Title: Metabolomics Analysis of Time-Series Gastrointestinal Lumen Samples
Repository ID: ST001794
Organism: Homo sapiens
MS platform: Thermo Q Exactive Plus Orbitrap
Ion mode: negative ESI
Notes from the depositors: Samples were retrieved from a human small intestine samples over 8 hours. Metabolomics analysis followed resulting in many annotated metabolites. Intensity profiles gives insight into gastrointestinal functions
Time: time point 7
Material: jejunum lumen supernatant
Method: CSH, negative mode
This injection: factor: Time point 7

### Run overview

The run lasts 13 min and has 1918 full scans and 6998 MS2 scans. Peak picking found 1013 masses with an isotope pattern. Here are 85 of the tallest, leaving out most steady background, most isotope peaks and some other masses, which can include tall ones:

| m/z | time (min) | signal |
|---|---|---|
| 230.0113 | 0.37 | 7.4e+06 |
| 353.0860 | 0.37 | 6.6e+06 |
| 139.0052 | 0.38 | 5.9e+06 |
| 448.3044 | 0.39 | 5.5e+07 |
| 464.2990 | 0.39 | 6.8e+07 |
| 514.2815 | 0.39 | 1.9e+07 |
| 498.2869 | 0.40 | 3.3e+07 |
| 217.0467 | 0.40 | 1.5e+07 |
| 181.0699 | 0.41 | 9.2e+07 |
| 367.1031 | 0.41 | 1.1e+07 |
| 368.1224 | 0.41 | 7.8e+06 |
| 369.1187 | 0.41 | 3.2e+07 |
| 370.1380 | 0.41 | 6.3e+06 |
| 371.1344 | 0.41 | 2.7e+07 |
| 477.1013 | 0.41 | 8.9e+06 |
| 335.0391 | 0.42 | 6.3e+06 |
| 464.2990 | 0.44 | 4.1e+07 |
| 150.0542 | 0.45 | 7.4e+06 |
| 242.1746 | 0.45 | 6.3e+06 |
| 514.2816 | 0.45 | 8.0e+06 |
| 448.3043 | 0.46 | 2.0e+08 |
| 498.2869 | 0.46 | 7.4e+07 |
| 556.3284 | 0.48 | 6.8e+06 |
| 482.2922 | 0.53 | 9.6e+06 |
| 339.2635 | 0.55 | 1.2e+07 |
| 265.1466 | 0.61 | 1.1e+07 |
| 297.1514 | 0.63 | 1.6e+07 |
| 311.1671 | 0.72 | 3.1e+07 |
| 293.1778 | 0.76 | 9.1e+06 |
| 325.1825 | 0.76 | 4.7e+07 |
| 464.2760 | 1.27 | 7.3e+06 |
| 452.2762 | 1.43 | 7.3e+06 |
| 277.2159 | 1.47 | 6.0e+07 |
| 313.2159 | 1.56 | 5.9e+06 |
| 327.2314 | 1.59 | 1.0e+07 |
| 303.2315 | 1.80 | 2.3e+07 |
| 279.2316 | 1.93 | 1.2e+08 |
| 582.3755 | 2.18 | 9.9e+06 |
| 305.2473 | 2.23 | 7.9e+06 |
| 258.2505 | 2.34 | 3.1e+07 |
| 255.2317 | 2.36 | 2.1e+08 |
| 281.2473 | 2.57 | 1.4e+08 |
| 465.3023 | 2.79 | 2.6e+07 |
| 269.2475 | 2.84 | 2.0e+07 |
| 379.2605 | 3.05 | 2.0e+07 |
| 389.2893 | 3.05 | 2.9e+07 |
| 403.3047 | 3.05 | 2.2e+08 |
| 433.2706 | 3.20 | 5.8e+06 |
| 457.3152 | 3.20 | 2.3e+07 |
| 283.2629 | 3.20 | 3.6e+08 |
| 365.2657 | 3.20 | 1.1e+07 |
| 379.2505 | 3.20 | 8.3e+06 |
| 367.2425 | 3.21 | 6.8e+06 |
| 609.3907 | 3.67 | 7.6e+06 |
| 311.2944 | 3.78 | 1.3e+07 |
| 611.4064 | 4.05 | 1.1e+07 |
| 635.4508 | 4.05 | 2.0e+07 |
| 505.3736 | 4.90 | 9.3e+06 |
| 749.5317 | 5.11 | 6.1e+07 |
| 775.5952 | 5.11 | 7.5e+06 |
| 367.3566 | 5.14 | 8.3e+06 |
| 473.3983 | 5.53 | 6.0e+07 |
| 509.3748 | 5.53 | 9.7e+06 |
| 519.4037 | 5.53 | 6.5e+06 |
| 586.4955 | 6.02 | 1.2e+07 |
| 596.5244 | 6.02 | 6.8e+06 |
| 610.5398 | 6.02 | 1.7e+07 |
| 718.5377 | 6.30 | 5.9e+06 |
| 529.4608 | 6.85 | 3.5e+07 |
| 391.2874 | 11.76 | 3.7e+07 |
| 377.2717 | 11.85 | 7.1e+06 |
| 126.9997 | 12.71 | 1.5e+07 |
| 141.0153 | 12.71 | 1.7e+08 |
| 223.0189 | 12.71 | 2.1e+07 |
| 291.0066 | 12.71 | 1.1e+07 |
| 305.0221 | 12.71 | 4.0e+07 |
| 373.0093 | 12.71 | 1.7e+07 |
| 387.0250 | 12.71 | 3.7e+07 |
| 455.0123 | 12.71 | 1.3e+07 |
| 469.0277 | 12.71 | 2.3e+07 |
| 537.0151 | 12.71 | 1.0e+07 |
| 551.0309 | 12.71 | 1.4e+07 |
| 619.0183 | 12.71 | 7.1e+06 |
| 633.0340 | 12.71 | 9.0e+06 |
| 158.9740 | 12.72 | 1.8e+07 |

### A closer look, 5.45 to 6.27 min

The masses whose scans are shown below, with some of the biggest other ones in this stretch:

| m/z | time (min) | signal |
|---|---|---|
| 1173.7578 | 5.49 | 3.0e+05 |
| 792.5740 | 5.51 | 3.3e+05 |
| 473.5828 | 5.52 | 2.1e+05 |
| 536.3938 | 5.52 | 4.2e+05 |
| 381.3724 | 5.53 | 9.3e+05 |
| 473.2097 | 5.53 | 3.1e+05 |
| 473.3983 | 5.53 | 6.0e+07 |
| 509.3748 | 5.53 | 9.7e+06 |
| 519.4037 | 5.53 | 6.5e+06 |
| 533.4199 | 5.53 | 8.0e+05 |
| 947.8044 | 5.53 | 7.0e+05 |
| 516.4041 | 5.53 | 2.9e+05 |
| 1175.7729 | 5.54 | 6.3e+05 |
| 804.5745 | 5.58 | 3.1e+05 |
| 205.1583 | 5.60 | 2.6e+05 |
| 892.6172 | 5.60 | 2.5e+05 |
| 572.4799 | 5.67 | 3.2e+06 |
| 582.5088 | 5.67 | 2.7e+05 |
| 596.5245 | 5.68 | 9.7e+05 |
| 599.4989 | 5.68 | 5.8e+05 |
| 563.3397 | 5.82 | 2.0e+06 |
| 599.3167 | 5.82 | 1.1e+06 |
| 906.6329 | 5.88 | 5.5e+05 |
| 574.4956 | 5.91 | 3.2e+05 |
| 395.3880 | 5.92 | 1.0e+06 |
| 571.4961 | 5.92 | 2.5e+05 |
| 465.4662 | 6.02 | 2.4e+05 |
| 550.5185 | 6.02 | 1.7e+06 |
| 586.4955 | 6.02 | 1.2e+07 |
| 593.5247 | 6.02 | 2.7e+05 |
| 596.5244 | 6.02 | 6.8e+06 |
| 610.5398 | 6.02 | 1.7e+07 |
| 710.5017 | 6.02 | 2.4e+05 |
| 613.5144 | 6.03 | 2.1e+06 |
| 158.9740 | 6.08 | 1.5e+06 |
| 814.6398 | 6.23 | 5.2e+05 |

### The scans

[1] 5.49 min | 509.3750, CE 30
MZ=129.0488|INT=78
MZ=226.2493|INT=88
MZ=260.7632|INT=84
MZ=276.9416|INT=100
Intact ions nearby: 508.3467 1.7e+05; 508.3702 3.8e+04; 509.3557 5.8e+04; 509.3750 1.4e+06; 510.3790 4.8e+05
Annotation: Ion formula C31H54ClO3-; adduct and structure open. Another ion of the same compound would help confirm this. Some main peaks are unassigned, so the spectrum may be mixed.

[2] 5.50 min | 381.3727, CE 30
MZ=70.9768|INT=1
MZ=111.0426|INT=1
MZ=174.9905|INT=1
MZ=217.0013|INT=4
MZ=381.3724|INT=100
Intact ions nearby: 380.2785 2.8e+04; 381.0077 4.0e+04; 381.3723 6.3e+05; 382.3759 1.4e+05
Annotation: Ion formula probably C25H49O2-.

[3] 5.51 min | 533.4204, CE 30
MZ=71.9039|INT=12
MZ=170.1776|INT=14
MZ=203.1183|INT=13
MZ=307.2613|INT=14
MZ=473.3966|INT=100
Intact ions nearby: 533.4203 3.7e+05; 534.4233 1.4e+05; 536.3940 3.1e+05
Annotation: Comes out with scan 1, and together they fit one molecule, C31H54O3, as [M+Cl]- there and [M+CH3COO]- here. That would make the ion C33H57O5-.
Peak formulas, by exact mass:
m/z 473.3966 C31H53O3- loss of C2H4O2
m/z 307.2613 C20H35O2-

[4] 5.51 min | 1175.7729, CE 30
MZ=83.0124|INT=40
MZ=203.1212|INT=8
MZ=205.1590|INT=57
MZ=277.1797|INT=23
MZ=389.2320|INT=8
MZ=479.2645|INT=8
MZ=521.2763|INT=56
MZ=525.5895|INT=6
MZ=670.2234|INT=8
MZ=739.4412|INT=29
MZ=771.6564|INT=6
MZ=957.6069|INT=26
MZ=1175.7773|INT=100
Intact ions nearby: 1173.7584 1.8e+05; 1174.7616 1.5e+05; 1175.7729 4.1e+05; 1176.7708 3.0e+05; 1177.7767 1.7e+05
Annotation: [M-H]- of C73H108O12. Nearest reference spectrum Antioxidant 1010, CC(C)(C)c1cc(CCC(=O)OCC(COC(=O)CCc2cc(C(C)(C)C)c(O)c(C(C)(C)C)c2)(COC(=O)CCc2cc(C(C)(C)C)c(O)c(C(C)(C)C)c2)COC(=O)CCc2cc(C(C)(C)C)c(O)c(C(C)(C)C)c2)cc(C(C)(C)C)c1O; the fit is partial, so an isomer is as likely. Class: Organic acids and derivatives / Carboxylic acids and derivatives.
Peak formulas, by exact mass:
m/z 1175.7773 C73H107O12- (precursor)
m/z 957.6069 C58H85O11-
m/z 739.4412 C43H63O10-
m/z 389.2320 C23H33O5-
m/z 277.1797 C17H25O3-
m/z 205.1590 C14H21O-
m/z 83.0124 C4H3O2-

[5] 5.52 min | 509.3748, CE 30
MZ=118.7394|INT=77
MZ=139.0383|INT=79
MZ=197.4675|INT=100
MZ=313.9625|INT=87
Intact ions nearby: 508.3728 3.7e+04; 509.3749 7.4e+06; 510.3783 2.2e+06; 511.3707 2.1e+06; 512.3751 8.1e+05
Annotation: Ion formula C31H54ClO3-; adduct and structure open. Another ion of the same compound would help confirm this. Some main peaks are unassigned, so the spectrum may be mixed.

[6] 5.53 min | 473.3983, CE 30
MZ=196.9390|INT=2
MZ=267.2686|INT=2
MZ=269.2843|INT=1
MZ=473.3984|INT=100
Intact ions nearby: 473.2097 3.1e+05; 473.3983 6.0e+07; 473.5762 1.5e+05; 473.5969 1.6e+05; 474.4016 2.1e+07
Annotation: Elutes with scan 1, and together they fit one molecule, C31H54O3, as [M+Cl]- there and [M-H]- here. That would make the ion C31H53O3-.
Candidates for C31H54O3 [M-H]-, with the chance of each:
octadecyl 2-[(4-hydroxyphenyl)methyl]hexanoate, CCCCCCCCCCCCCCCCCCOC(=O)C(CCCC)Cc1ccc(O)cc1: 16%
octadecyl 3-(3-butyl-4-hydroxyphenyl)propanoate, CCCCCCCCCCCCCCCCCCOC(=O)CCc1ccc(O)c(CCCC)c1: 11%
octadecyl 3-(4-hydroxyphenyl)-4,4-dimethylpentanoate, CCCCCCCCCCCCCCCCCCOC(=O)CC(c1ccc(O)cc1)C(C)(C)C: 11%
octadecyl 2-[(4-hydroxyphenyl)methyl]-3,3-dimethylbutanoate, CCCCCCCCCCCCCCCCCCOC(=O)C(Cc1ccc(O)cc1)C(C)(C)C: 11%
octadecyl 2-(4-hydroxyphenyl)-2-methylhexanoate, CCCCCCCCCCCCCCCCCCOC(=O)C(C)(CCCC)c1ccc(O)cc1: 5%
something else: 46%
Peak formulas, by exact mass:
m/z 473.3984 C31H53O3- (precursor)
m/z 269.2843 C18H37O-
m/z 267.2686 C18H35O-

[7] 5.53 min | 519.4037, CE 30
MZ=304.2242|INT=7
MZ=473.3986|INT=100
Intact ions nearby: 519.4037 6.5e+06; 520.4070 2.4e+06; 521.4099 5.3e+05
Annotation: Appears at about the same time as scan 1, and the two masses fit one molecule, C31H54O3, as [M+Cl]- there and [M+HCOO]- here. That would make the ion C32H55O5-.
Peak formulas, by exact mass:
m/z 473.3986 C31H53O3- loss of CH2O2

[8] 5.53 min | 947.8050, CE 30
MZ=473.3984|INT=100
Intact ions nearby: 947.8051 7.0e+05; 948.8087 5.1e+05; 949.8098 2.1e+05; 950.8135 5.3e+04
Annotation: Elutes with scan 1, and together they fit one molecule, C31H54O3, as [M+Cl]- there and [2M-H]- here. So this ion is probably C62H107O6-.
Peak formulas, by exact mass:
m/z 473.3984 C31H53O3-

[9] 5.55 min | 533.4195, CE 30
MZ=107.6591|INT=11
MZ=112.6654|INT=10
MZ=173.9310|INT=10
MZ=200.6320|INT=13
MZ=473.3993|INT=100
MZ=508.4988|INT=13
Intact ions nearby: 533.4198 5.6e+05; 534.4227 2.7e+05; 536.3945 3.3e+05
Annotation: Appears at about the same time as scan 1, and together they fit one molecule, C31H54O3, as [M+Cl]- there and [M+CH3COO]- here. The ion is then C33H57O5-.
Peak formulas, by exact mass:
m/z 473.3993 C31H53O3- loss of C2H4O2

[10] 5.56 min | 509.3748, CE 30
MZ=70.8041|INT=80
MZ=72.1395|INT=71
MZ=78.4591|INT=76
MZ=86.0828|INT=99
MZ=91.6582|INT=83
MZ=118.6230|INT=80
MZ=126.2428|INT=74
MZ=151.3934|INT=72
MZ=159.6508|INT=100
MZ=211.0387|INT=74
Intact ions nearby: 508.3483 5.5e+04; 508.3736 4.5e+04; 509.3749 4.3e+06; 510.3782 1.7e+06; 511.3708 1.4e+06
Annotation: Ion formula C31H54ClO3-; adduct and structure open. Another ion of the same compound would help confirm this. Some main peaks are unassigned, so the spectrum may be mixed.

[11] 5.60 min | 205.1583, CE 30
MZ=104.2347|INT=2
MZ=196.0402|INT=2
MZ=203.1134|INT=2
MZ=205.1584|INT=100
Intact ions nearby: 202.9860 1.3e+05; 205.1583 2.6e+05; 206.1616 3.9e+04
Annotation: Ion formula C14H21O-; adduct and structure open. Possibly formed in the source.

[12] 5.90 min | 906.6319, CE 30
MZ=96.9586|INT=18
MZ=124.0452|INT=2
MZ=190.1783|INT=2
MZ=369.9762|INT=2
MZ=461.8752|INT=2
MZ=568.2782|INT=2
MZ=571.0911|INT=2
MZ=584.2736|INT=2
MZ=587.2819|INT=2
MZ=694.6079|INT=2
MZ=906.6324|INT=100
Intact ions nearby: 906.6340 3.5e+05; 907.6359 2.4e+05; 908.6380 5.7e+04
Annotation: Ion C48H92NO12S-, likely [M-H]- of C48H93NO12S; structure open. Estimated probability 0.81. Class: Sphingolipids.
Peak formulas, by exact mass:
m/z 906.6324 C48H92NO12S- (precursor)
m/z 694.6079 C46H80NO3-
m/z 584.2736 C25H46NO12S-
m/z 568.2782 C25H46NO11S-
m/z 96.9586 HO4S-

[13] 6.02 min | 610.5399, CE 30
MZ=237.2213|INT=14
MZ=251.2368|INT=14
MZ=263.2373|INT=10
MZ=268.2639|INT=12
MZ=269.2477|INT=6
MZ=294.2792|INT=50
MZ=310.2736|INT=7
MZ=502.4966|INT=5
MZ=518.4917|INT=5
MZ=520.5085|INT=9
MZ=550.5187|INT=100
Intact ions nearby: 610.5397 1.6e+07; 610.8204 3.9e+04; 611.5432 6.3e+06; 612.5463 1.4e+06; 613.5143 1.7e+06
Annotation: Lipid Cer 35:1;O2 (C35H69NO3, [M+CH3COO]-), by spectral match. Class: ceramide.
Peak formulas, by exact mass:
m/z 550.5187 C35H68NO3- loss of C2H4O2
m/z 518.4917 C34H64NO2- loss of C3H8O3
m/z 294.2792 C19H36NO-
m/z 269.2477 C17H33O2-
m/z 263.2373 C18H31O-
m/z 251.2368 C17H31O-
m/z 237.2213 C16H29O-

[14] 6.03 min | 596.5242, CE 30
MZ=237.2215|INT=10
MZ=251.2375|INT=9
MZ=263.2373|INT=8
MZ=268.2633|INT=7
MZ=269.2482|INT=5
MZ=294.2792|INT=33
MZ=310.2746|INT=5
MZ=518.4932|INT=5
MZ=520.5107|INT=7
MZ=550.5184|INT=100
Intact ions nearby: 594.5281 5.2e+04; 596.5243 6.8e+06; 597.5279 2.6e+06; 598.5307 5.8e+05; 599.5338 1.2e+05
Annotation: Appears at about the same time as scan 13, and the two masses fit one molecule, C35H69NO3, as [M+CH3COO]- there and [M+HCOO]- here. [M+HCOO]- of Cer 35:1;O2, C35H69NO3; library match, given at the level the spectrum supports. Sum composition; the individual chains are not resolved. Belongs to ceramide.
Peak formulas, by exact mass:
m/z 550.5184 C35H68NO3- loss of CH2O2
m/z 310.2746 C19H36NO2-
m/z 294.2792 C19H36NO-
m/z 269.2482 C17H33O2-
m/z 268.2633 C17H34NO-
m/z 263.2373 C18H31O-
m/z 251.2375 C17H31O-
m/z 237.2215 C16H29O-

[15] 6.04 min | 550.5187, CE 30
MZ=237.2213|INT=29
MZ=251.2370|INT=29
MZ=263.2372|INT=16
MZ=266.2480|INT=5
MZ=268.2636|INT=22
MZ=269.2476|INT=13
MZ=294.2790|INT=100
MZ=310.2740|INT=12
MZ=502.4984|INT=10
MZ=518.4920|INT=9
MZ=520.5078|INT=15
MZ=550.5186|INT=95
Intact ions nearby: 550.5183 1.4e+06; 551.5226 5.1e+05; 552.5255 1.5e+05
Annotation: Elutes with scan 13, and the two masses fit one molecule, C35H69NO3, as [M+CH3COO]- there and [M-H]- here. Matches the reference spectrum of Cer 35:1;O2: C35H69NO3, ion [M-H]-. Belongs to ceramide.
Peak formulas, by exact mass:
m/z 550.5186 C35H68NO3- (precursor)
m/z 520.5078 C34H66NO2- loss of CH2O
m/z 518.4920 C34H64NO2- loss of CH4O
m/z 502.4984 C34H64NO- loss of CH4O2
m/z 310.2740 C19H36NO2-
m/z 294.2790 C19H36NO-
m/z 269.2476 C17H33O2-
m/z 268.2636 C17H34NO-
m/z 263.2372 C18H31O-
m/z 251.2370 C17H31O-
m/z 237.2213 C16H29O-

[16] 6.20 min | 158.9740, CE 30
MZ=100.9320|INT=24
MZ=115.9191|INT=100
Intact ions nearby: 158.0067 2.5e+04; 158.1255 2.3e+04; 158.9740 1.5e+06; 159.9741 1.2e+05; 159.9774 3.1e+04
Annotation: Likely inorganic or metal-containing ion. Estimated probability 0.80.

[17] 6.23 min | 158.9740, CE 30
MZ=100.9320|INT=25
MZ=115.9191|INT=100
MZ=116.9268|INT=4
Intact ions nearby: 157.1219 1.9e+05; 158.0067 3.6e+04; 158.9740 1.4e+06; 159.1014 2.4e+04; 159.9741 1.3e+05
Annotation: Likely inorganic or metal-containing ion. Estimated probability 0.80.

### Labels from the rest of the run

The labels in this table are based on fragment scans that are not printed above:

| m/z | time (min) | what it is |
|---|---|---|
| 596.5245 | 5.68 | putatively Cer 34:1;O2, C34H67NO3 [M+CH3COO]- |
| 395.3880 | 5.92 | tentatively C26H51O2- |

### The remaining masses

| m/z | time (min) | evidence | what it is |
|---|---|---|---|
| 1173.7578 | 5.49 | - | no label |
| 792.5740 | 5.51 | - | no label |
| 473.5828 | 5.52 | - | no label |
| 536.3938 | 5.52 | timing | probably [M+NO3]- of the molecule that gives 473.3983 (C31H54O3) |
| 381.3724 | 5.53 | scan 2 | tentatively C25H49O2- |
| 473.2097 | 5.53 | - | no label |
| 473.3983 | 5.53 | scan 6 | C31H53O3-, which with 519.4037, 533.4199, 509.3748, 536.3938 and 947.8044 fits [M-H]- of C31H54O3 |
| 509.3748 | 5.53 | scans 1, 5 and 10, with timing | probably [M+Cl]- of the molecule that gives 473.3983 (C31H54O3) |
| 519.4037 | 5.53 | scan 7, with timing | probably [M+HCOO]- of the molecule that gives 473.3983 (C31H54O3) |
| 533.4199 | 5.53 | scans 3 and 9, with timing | probably [M+CH3COO]- of the molecule that gives 473.3983 (C31H54O3) |
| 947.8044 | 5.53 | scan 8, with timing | probably [2M-H]- of the molecule that gives 473.3983 (C31H54O3) |
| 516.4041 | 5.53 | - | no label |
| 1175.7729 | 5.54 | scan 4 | tentatively Antioxidant 1010 or an isomer, C73H108O12 [M-H]-, usually a lab contaminant |
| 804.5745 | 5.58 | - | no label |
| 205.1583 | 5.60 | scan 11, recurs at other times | probably C14H21O- (perhaps background, or a peak's tail) |
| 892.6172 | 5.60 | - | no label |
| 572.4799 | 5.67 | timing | probably [M+Cl]- of the molecule that gives 596.5245 (putatively Cer 34:1;O2) |
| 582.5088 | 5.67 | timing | probably [M+HCOO]- of the molecule that gives 596.5245 (putatively Cer 34:1;O2) |
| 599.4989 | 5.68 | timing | probably [M+NO3]- of the molecule that gives 596.5245 (putatively Cer 34:1;O2) |
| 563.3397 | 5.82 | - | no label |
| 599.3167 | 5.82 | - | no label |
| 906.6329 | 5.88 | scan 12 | probably C48H93NO12S [M-H]- |
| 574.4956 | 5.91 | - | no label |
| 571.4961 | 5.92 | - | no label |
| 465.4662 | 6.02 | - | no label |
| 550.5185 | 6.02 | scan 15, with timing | probably [M-H]- of the molecule that gives 610.5398 (putatively Cer 35:1;O2) |
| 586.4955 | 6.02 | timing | probably [M+Cl]- of the molecule that gives 610.5398 (putatively Cer 35:1;O2) |
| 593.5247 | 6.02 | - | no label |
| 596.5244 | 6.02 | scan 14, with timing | probably [M+HCOO]- of the molecule that gives 610.5398 (putatively Cer 35:1;O2) |
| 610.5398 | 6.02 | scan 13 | putatively Cer 35:1;O2, C35H69NO3 [M+CH3COO]- |
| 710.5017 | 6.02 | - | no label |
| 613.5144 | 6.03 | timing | probably [M+NO3]- of the molecule that gives 610.5398 (putatively Cer 35:1;O2) |
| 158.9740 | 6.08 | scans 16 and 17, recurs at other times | probably an inorganic or metal-containing ion (perhaps background, or a peak's tail) |
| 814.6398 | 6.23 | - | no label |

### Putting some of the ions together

- At 5.53 min, 6 masses probably come from one molecule, C31H54O3: 473.3983 [M-H]-, 519.4037 [M+HCOO]-, 533.4199 [M+CH3COO]-, 509.3748 [M+Cl]-, 536.3938 [M+NO3]- and 947.8044 [2M-H]-.
- At 5.68 min, 4 masses probably come from one molecule, putatively Cer 34:1;O2 (C34H67NO3): 596.5245 [M+CH3COO]-, 582.5088 [M+HCOO]-, 572.4799 [M+Cl]- and 599.4989 [M+NO3]-.
- At 6.02 min, 5 masses probably come from one molecule, putatively Cer 35:1;O2 (C35H69NO3): 610.5398 [M+CH3COO]-, 550.5185 [M-H]-, 596.5244 [M+HCOO]-, 586.4955 [M+Cl]- and 613.5144 [M+NO3]-.